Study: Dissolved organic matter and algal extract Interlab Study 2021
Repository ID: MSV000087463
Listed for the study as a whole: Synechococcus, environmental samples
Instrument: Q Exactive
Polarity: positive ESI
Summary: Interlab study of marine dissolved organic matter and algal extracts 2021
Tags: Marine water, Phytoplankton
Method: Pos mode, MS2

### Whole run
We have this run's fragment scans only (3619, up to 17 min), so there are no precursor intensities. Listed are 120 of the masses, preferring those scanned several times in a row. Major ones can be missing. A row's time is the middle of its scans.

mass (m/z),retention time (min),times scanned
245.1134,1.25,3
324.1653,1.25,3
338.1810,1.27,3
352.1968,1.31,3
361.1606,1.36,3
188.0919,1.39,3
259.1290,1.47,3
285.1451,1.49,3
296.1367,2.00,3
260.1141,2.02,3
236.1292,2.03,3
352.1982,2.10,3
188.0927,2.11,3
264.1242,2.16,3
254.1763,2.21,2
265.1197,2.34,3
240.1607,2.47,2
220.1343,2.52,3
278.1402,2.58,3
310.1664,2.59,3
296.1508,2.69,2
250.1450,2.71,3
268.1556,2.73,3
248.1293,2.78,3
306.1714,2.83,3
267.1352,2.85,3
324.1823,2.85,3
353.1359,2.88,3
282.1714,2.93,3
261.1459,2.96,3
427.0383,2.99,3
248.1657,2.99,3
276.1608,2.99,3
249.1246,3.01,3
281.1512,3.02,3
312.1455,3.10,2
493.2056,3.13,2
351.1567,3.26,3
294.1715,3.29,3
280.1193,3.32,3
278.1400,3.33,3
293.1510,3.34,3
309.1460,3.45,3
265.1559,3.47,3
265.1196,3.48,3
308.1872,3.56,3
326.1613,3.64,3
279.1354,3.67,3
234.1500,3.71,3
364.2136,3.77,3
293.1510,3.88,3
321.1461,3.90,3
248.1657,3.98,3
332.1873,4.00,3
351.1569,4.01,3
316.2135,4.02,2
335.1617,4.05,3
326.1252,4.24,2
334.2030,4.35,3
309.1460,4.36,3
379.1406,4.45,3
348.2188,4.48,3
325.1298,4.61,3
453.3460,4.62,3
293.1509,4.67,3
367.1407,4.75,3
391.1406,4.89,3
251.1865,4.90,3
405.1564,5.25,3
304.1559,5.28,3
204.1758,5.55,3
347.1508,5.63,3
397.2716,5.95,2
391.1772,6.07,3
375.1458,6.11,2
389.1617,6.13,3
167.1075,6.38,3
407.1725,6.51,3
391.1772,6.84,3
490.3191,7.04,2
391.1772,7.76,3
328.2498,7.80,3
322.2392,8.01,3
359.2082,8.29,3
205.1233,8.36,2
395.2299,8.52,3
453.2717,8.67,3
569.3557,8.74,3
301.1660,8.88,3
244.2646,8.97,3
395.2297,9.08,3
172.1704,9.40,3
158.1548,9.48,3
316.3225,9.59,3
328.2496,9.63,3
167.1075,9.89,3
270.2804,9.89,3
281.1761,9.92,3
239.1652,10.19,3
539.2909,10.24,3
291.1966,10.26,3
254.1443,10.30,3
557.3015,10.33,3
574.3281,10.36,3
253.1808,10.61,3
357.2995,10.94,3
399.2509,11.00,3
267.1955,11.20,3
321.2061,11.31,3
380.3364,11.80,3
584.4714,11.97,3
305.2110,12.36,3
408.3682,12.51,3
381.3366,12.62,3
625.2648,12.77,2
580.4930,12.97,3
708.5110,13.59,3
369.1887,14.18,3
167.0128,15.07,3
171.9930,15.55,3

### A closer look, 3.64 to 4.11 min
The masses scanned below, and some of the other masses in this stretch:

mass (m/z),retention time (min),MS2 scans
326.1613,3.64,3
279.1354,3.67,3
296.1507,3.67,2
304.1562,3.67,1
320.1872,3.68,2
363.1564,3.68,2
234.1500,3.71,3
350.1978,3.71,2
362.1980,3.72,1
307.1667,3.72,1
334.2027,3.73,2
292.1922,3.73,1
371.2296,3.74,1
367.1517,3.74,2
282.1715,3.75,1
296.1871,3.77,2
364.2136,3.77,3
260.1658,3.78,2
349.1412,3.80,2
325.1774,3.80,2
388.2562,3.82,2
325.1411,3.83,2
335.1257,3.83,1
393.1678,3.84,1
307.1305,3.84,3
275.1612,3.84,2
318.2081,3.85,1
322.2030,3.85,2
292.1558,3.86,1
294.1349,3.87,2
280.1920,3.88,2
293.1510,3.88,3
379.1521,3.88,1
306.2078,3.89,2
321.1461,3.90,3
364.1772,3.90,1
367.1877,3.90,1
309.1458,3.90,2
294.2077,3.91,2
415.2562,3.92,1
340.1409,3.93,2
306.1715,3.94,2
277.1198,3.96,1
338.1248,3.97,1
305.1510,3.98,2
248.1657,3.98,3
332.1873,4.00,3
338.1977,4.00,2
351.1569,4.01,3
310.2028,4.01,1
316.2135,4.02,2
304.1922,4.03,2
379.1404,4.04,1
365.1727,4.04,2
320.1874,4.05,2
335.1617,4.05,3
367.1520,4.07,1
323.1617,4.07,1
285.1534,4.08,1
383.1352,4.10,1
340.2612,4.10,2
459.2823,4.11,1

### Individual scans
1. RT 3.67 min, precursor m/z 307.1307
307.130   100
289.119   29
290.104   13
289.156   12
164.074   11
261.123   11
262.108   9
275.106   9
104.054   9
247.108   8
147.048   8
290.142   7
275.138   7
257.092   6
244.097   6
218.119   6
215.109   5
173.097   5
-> Ion formula C15H19N2O5+; adduct and structure open. This scan alone may not settle the call. Estimated probability 0.96.
Assigned peaks:
m/z 173.097 C12H13O+
m/z 215.109 C14H15O2+ (CH4N2O3 lost)
m/z 218.119 C13H16NO2+ (C2H3NO3 lost)
m/z 262.108 C14H16NO4+ (CH3NO lost)
m/z 289.119 C15H17N2O4+ (H2O lost)
m/z 290.104 C15H16NO5+ (NH3 lost)
m/z 307.130 C15H19N2O5+ precursor

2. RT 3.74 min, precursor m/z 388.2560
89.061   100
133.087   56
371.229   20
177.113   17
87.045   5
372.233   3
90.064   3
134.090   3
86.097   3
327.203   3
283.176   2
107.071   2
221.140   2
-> Best structure, with high confidence: Octaethylene glycol, OCCOCCOCCOCCOCCOCCOCCOCCO (C16H34O9, [M+NH4]+). Estimated probability 0.90. Likely class: Organooxygen compounds.
Structure candidates for C16H34O9 [M+NH4]+, most likely first:
Octaethylene glycol, OCCOCCOCCOCCOCCOCCOCCOCCO, p=90%
something else, p=10%
Assigned peaks:
m/z 87.045 C4H7O2+
m/z 89.061 C4H9O2+
m/z 177.113 C8H17O4+
m/z 371.229 C16H35O9+ (NH3 lost)

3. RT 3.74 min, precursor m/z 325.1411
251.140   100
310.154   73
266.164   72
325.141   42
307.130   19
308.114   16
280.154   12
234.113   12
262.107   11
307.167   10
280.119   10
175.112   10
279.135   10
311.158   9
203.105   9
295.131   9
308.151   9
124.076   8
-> Tentative composition C15H21N2O6+.

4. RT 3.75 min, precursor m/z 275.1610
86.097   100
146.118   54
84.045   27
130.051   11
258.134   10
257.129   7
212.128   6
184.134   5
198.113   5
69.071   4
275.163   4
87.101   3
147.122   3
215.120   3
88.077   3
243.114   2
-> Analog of gamma-Glutamylleucine (CC(C)CC(NC(=O)CCC(N)C(=O)O)C(=O)O); mass difference +14.0157, +CH2. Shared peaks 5, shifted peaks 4. Formula C12H22N2O5, [M+H]+. Reads as one more CH2 (methylated form or homolog). The formula is firmer than the structure.
Assigned peaks:
m/z 84.045 C4H6NO+
m/z 86.097 C5H12N+
m/z 130.051 C5H8NO3+
m/z 146.118 C7H16NO2+
m/z 184.134 C10H18NO2+ (C2H5NO3 lost)
m/z 198.113 C10H16NO3+ (C2H7NO2 lost)
m/z 212.128 C11H18NO3+ (CH5NO2 lost)
m/z 275.163 C12H23N2O5+ precursor

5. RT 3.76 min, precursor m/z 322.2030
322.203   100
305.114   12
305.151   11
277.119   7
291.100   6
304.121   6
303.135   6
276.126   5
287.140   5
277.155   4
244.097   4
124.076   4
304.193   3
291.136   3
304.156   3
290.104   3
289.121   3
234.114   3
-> Tentative composition C18H28NO4+. Another ion of the same compound would help confirm this.

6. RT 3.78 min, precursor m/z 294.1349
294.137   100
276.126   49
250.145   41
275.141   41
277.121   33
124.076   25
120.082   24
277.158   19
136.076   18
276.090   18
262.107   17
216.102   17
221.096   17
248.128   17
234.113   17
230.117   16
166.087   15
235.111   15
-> Likely formula C15H19NO5 ([M+H]+, ion C15H20NO5+). Estimated probability 0.81.
Assigned peaks:
m/z 120.082 C8H10N+
m/z 124.076 C7H10NO+
m/z 136.076 C8H10NO+
m/z 166.087 C9H12NO2+
m/z 234.113 C13H16NO3+ (C2H4O2 lost)
m/z 248.128 C14H18NO3+ (CH2O2 lost)
m/z 250.145 C14H20NO3+ (CO2 lost)
m/z 276.126 C15H18NO4+ (H2O lost)
m/z 294.137 C15H20NO5+ precursor

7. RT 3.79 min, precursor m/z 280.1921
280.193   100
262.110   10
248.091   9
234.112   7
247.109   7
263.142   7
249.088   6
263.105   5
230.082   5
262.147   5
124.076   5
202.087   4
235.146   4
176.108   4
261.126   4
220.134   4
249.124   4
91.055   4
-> Tentative composition C16H26NO3+. This scan alone may not settle the call.

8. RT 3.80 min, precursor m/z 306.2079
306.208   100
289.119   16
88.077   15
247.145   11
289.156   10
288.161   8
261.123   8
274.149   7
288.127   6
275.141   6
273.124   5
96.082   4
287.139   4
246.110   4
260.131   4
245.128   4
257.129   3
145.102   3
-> Fragments with one fitting formula: 145.102 C11H13+, 96.082 C6H10N+, 88.077 C4H10NO+.

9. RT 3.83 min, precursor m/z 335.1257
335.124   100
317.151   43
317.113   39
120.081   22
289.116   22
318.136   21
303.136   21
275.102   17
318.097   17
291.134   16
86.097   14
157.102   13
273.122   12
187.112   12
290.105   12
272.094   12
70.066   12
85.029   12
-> Ion formula C16H19N2O6+; adduct and structure open. Estimated probability 0.96.
Assigned peaks:
m/z 70.066 C4H8N+
m/z 85.029 C4H5O2+
m/z 86.097 C5H12N+
m/z 120.081 C8H10N+
m/z 157.102 C12H13+
m/z 187.112 C13H15O+
m/z 272.094 C15H14NO4+ (CH5NO2 lost)
m/z 290.105 C15H16NO5+ (CH3NO lost)
m/z 291.134 C15H19N2O4+ (CO2 lost)
m/z 335.124 C16H19N2O6+ precursor

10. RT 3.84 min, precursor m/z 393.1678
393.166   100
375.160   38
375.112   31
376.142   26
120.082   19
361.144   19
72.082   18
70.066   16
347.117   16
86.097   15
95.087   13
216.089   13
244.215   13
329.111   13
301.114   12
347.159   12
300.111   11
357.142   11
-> Likely metal adduct ion. Estimated probability 0.52.

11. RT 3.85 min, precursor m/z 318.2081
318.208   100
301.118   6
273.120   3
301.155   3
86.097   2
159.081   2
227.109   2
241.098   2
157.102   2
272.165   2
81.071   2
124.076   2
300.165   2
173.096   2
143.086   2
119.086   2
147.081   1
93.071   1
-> Tentative composition C19H28NO3+. This scan alone may not settle the call. Estimated probability 0.80.
Assigned peaks:
m/z 81.071 C6H9+
m/z 86.097 C5H12N+
m/z 93.071 C7H9+
m/z 119.086 C9H11+
m/z 124.076 C7H10NO+
m/z 143.086 C11H11+
m/z 147.081 C10H11O+
m/z 157.102 C12H13+
m/z 159.081 C11H11O+
m/z 173.096 C12H13O+
m/z 272.165 C17H22NO2+ (C2H6O lost)
m/z 318.208 C19H28NO3+ precursor

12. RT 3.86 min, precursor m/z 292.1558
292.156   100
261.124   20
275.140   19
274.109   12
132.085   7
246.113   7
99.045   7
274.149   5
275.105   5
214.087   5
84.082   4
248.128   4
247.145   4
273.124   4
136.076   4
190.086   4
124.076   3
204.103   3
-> Tentative composition C16H22NO4+.

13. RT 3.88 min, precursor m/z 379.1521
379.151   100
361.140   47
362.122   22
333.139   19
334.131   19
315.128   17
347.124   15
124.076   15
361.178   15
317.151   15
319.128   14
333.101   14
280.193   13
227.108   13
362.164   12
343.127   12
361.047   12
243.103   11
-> Tentative composition C18H23N2O7+. This scan alone may not settle the call. Estimated probability 0.77.
Assigned peaks:
m/z 124.076 C7H10NO+
m/z 227.108 C15H15O2+
m/z 243.103 C15H15O3+
m/z 317.151 C17H21N2O4+ (CH2O3 lost)
m/z 334.131 C17H20NO6+ (CH3NO lost)
m/z 347.124 C17H19N2O6+ (CH4O lost)
m/z 379.151 C18H23N2O7+ precursor

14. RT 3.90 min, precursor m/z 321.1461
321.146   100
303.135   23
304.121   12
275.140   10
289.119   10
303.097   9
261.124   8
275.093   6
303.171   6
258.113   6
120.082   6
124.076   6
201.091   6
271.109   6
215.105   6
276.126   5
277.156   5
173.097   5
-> Tentative composition C16H21N2O5+. Estimated probability 0.90.
Assigned peaks:
m/z 120.082 C8H10N+
m/z 124.076 C7H10NO+
m/z 173.097 C12H13O+
m/z 215.105 C9H15N2O4+
m/z 258.113 C15H16NO3+ (CH5NO2 lost)
m/z 261.124 C14H17N2O3+ (C2H4O2 lost)
m/z 271.109 C15H15N2O3+
m/z 275.093 C15H15O5+ (CH6N2 lost)
m/z 275.140 C15H19N2O3+ (CH2O2 lost)
m/z 276.126 C15H18NO4+ (CH3NO lost)
m/z 277.156 C15H21N2O3+ (CO2 lost)
m/z 289.119 C15H17N2O4+ (CH4O lost)
m/z 303.135 C16H19N2O4+ (H2O lost)
m/z 304.121 C16H18NO5+ (NH3 lost)
m/z 321.146 C16H21N2O5+ precursor

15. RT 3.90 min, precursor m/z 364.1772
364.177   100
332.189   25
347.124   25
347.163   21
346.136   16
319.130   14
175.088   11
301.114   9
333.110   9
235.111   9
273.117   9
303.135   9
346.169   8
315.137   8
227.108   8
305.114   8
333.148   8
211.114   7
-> Ion formula C19H26NO6+; adduct and structure open.

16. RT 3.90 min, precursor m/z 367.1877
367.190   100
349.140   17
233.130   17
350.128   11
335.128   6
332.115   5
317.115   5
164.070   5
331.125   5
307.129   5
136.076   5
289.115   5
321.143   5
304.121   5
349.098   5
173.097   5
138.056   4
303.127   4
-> Tentative composition C18H27N2O6+. Another ion of the same compound would help confirm this. Estimated probability 0.50.
Assigned peaks:
m/z 136.076 C8H10NO+
m/z 138.056 C7H8NO2+
m/z 173.097 C12H13O+
m/z 233.130 C13H17N2O2+
m/z 304.121 C16H18NO5+
m/z 367.190 C18H27N2O6+ precursor

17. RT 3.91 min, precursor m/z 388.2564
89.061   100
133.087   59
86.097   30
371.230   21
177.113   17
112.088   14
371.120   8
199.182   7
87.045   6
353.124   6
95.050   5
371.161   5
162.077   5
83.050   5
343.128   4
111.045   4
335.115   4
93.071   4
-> Ion formula C16H38NO9+; adduct and structure open. Estimated probability 0.99. Likely class: Organooxygen compounds.
Assigned peaks:
m/z 83.050 C5H7O+
m/z 87.045 C4H7O2+
m/z 89.061 C4H9O2+
m/z 93.071 C7H9+
m/z 95.050 C6H7O+
m/z 111.045 C6H7O2+
m/z 162.077 C6H12NO4+
m/z 177.113 C8H17O4+
m/z 371.230 C16H35O9+ (NH3 lost)

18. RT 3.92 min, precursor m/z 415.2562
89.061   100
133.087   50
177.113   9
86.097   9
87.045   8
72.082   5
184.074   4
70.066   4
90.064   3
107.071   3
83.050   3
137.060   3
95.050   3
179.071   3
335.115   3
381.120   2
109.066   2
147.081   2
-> [M+H]+ of C18H38O10, probably Nonaethylene glycol, OCCOCCOCCOCCOCCOCCOCCOCCOCCO. Estimated probability 0.72.
Structure candidates for C18H38O10 [M+H]+, most likely first:
Nonaethylene glycol, OCCOCCOCCOCCOCCOCCOCCOCCOCCO, p=72%
something else, p=28%
Assigned peaks:
m/z 87.045 C4H7O2+
m/z 89.061 C4H9O2+
m/z 177.113 C8H17O4+

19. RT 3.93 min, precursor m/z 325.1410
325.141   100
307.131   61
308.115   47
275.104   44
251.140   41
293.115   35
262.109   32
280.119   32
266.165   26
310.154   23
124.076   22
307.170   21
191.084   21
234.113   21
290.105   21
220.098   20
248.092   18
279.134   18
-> Ion formula C15H21N2O6+; adduct and structure open. Estimated probability 0.97.
Structure candidates for C15H20N2O6 [M+H]+, most likely first:
CC12C(=O)N(C(CCC(N)=O)C(=O)O)C(=O)C1(C)C1CCC2O1, p=19%
something else, p=81%
Assigned peaks:
m/z 124.076 C7H10NO+
m/z 220.098 C12H14NO3+
m/z 248.092 C13H14NO4+ (C2H7NO2 lost)
m/z 251.140 C13H19N2O3+ (C2H2O3 lost)
m/z 262.109 C14H16NO4+ (CH5NO2 lost)
m/z 275.104 C14H15N2O4+
m/z 279.134 C14H19N2O4+ (CH2O2 lost)
m/z 280.119 C14H18NO5+ (CH3NO lost)
m/z 290.105 C15H16NO5+ (H2O + NH3 lost)
m/z 293.115 C14H17N2O5+ (CH4O lost)
m/z 307.131 C15H19N2O5+ (H2O lost)
m/z 308.115 C15H18NO6+ (NH3 lost)
m/z 325.141 C15H21N2O6+ precursor

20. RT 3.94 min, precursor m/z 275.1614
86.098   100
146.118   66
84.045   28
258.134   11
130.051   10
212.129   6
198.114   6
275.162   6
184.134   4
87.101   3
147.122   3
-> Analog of gamma-Glutamylleucine (CC(C)CC(NC(=O)CCC(N)C(=O)O)C(=O)O); mass difference +14.0157, +CH2. 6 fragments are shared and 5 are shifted. Formula C12H22N2O5, [M+H]+. Suggests one more CH2 (methylated form or homolog).
Assigned peaks:
m/z 84.045 C4H6NO+
m/z 86.098 C5H12N+
m/z 130.051 C5H8NO3+
m/z 146.118 C7H16NO2+
m/z 184.134 C10H18NO2+ (C2H5NO3 lost)
m/z 198.114 C10H16NO3+ (C2H7NO2 lost)
m/z 212.129 C11H18NO3+ (CH5NO2 lost)
m/z 258.134 C12H20NO5+ (NH3 lost)
m/z 275.162 C12H23N2O5+ precursor

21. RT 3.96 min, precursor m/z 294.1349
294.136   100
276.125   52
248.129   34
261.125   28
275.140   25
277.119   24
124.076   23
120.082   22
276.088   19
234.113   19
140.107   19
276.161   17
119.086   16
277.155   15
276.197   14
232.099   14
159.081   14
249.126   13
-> Likely formula C15H19NO5 ([M+H]+, ion C15H20NO5+). Estimated probability 0.83.
Assigned peaks:
m/z 119.086 C9H11+
m/z 120.082 C8H10N+
m/z 124.076 C7H10NO+
m/z 140.107 C8H14NO+
m/z 159.081 C11H11O+
m/z 232.099 C13H14NO3+ (C2H6O2 lost)
m/z 234.113 C13H16NO3+ (C2H4O2 lost)
m/z 248.129 C14H18NO3+ (CH2O2 lost)
m/z 276.125 C15H18NO4+ (H2O lost)
m/z 294.136 C15H20NO5+ precursor

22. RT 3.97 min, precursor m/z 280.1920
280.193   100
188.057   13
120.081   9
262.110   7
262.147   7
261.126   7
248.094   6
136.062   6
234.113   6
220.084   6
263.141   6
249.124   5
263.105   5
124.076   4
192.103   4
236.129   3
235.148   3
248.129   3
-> Tentative composition C16H26NO3+. This scan alone may not settle the call.

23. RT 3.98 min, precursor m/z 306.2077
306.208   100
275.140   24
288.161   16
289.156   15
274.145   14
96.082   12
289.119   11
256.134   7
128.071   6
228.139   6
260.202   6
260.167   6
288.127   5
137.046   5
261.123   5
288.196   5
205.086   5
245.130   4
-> Tentative composition C18H28NO3+.

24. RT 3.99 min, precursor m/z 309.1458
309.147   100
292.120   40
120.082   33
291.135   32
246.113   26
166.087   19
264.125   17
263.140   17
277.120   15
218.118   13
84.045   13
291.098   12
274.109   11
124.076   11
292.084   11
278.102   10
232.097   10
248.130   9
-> Ion formula C15H21N2O5+; adduct and structure open. Estimated probability 0.99.
Assigned peaks:
m/z 84.045 C4H6NO+
m/z 120.082 C8H10N+
m/z 124.076 C7H10NO+
m/z 166.087 C9H12NO2+
m/z 232.097 C13H14NO3+ (C2H7NO2 lost)
m/z 246.113 C14H16NO3+ (CH5NO2 lost)
m/z 248.130 C14H18NO3+ (CH3NO2 lost)
m/z 263.140 C14H19N2O3+ (CH2O2 lost)
m/z 264.125 C14H18NO4+ (CH3NO lost)
m/z 274.109 C15H16NO4+ (H2O + NH3 lost)
m/z 277.120 C14H17N2O4+ (CH4O lost)
m/z 291.135 C15H19N2O4+ (H2O lost)
m/z 292.120 C15H18NO5+ (NH3 lost)
m/z 309.147 C15H21N2O5+ precursor

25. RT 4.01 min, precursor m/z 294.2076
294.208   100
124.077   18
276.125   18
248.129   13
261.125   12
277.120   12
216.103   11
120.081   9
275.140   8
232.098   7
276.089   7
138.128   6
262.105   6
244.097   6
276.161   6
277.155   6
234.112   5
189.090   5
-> Likely formula C17H27NO3 ([M+H]+, ion C17H28NO3+).

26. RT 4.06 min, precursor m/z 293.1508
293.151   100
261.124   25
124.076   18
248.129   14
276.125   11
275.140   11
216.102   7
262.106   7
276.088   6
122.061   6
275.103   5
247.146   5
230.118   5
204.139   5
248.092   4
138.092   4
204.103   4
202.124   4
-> Ion formula C15H21N2O4+; adduct and structure open. Estimated probability 0.99.
Assigned peaks:
m/z 122.061 C7H8NO+
m/z 124.076 C7H10NO+
m/z 138.092 C8H12NO+
m/z 202.124 C13H16NO+ (C2H5NO3 lost)
m/z 204.103 C12H14NO2+ (C3H7NO2 lost)
m/z 204.139 C13H18NO+ (C2H3NO3 lost)
m/z 216.102 C13H14NO2+ (C2H7NO2 lost)
m/z 230.118 C14H16NO2+ (CH5NO2 lost)
m/z 247.146 C14H19N2O2+ (CH2O2 lost)
m/z 248.092 C13H14NO4+ (C2H7N lost)
m/z 248.129 C14H18NO3+ (CH3NO lost)
m/z 261.124 C14H17N2O3+ (CH4O lost)
m/z 275.140 C15H19N2O3+ (H2O lost)
m/z 276.125 C15H18NO4+ (NH3 lost)
m/z 293.151 C15H21N2O4+ precursor

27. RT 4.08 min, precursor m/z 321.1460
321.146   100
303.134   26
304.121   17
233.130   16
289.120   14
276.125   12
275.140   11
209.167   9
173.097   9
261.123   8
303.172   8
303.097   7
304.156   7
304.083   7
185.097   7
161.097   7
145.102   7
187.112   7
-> Tentative composition C16H21N2O5+. Estimated probability 0.81.
Assigned peaks:
m/z 145.102 C11H13+
m/z 161.097 C11H13O+
m/z 173.097 C12H13O+
m/z 185.097 C13H13O+
m/z 187.112 C13H15O+
m/z 233.130 C13H17N2O2+ (C3H4O3 lost)
m/z 275.140 C15H19N2O3+ (CH2O2 lost)
m/z 276.125 C15H18NO4+ (CH3NO lost)
m/z 289.120 C15H17N2O4+ (CH4O lost)
m/z 304.121 C16H18NO5+ (NH3 lost)
m/z 321.146 C16H21N2O5+ precursor

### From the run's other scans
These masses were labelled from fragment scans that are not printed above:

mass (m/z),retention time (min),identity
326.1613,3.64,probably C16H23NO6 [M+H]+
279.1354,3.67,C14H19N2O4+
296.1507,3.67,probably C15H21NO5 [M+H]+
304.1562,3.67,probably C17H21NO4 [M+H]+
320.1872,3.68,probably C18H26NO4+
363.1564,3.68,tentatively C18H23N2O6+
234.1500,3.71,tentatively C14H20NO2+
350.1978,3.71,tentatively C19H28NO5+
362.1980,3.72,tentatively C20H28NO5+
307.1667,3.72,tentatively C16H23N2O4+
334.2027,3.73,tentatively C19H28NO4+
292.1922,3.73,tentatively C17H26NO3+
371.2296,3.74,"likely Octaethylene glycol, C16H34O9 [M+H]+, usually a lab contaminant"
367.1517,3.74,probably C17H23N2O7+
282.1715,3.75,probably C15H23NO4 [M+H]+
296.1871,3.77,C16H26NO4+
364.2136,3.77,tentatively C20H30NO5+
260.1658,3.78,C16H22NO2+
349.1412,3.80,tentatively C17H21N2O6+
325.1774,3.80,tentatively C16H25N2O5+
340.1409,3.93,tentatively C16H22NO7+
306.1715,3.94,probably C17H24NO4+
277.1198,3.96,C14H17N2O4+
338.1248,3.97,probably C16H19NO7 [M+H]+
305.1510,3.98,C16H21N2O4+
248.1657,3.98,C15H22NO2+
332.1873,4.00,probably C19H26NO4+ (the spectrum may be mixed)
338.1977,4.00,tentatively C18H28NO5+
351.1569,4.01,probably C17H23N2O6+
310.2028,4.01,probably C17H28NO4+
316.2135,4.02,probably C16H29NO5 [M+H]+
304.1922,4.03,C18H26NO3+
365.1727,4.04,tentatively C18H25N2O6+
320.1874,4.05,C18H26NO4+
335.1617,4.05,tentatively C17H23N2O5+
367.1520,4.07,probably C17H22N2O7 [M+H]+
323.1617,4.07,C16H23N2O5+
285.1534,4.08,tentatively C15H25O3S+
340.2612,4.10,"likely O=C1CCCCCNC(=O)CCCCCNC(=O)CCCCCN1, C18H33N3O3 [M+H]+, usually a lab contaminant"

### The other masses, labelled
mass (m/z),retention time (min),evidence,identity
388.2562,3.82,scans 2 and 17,"Octaethylene glycol, C16H34O9 [M+NH4]+, usually a lab contaminant"
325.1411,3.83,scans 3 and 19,tentatively C15H21N2O6+
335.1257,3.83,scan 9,C16H19N2O6+
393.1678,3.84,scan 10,probably a metal adduct ion
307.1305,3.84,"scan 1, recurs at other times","probably C15H19N2O5+ (perhaps background, or a peak's tail)"
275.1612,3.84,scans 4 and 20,probably C12H22N2O5 [M+H]+
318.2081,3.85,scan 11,tentatively C19H28NO3+
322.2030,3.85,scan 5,tentatively C18H28NO4+
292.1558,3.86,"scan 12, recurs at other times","tentatively C16H22NO4+ (perhaps background, or a peak's tail)"
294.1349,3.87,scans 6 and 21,probably C15H19NO5 [M+H]+
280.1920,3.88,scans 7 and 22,tentatively C16H26NO3+
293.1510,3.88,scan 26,C15H21N2O4+
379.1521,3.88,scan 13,tentatively C18H23N2O7+
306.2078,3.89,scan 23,tentatively C18H28NO3+
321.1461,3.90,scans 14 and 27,tentatively C16H21N2O5+
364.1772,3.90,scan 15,probably C19H26NO6+
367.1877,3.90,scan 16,tentatively C18H27N2O6+
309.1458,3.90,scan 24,C15H21N2O5+
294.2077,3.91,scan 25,probably C17H27NO3 [M+H]+
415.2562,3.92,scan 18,"likely Nonaethylene glycol, C18H38O10 [M+H]+, usually a lab contaminant"
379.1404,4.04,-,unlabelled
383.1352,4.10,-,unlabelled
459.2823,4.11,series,"likely an ethoxylated polymer, one of a series 44.026 Da apart in neutral mass"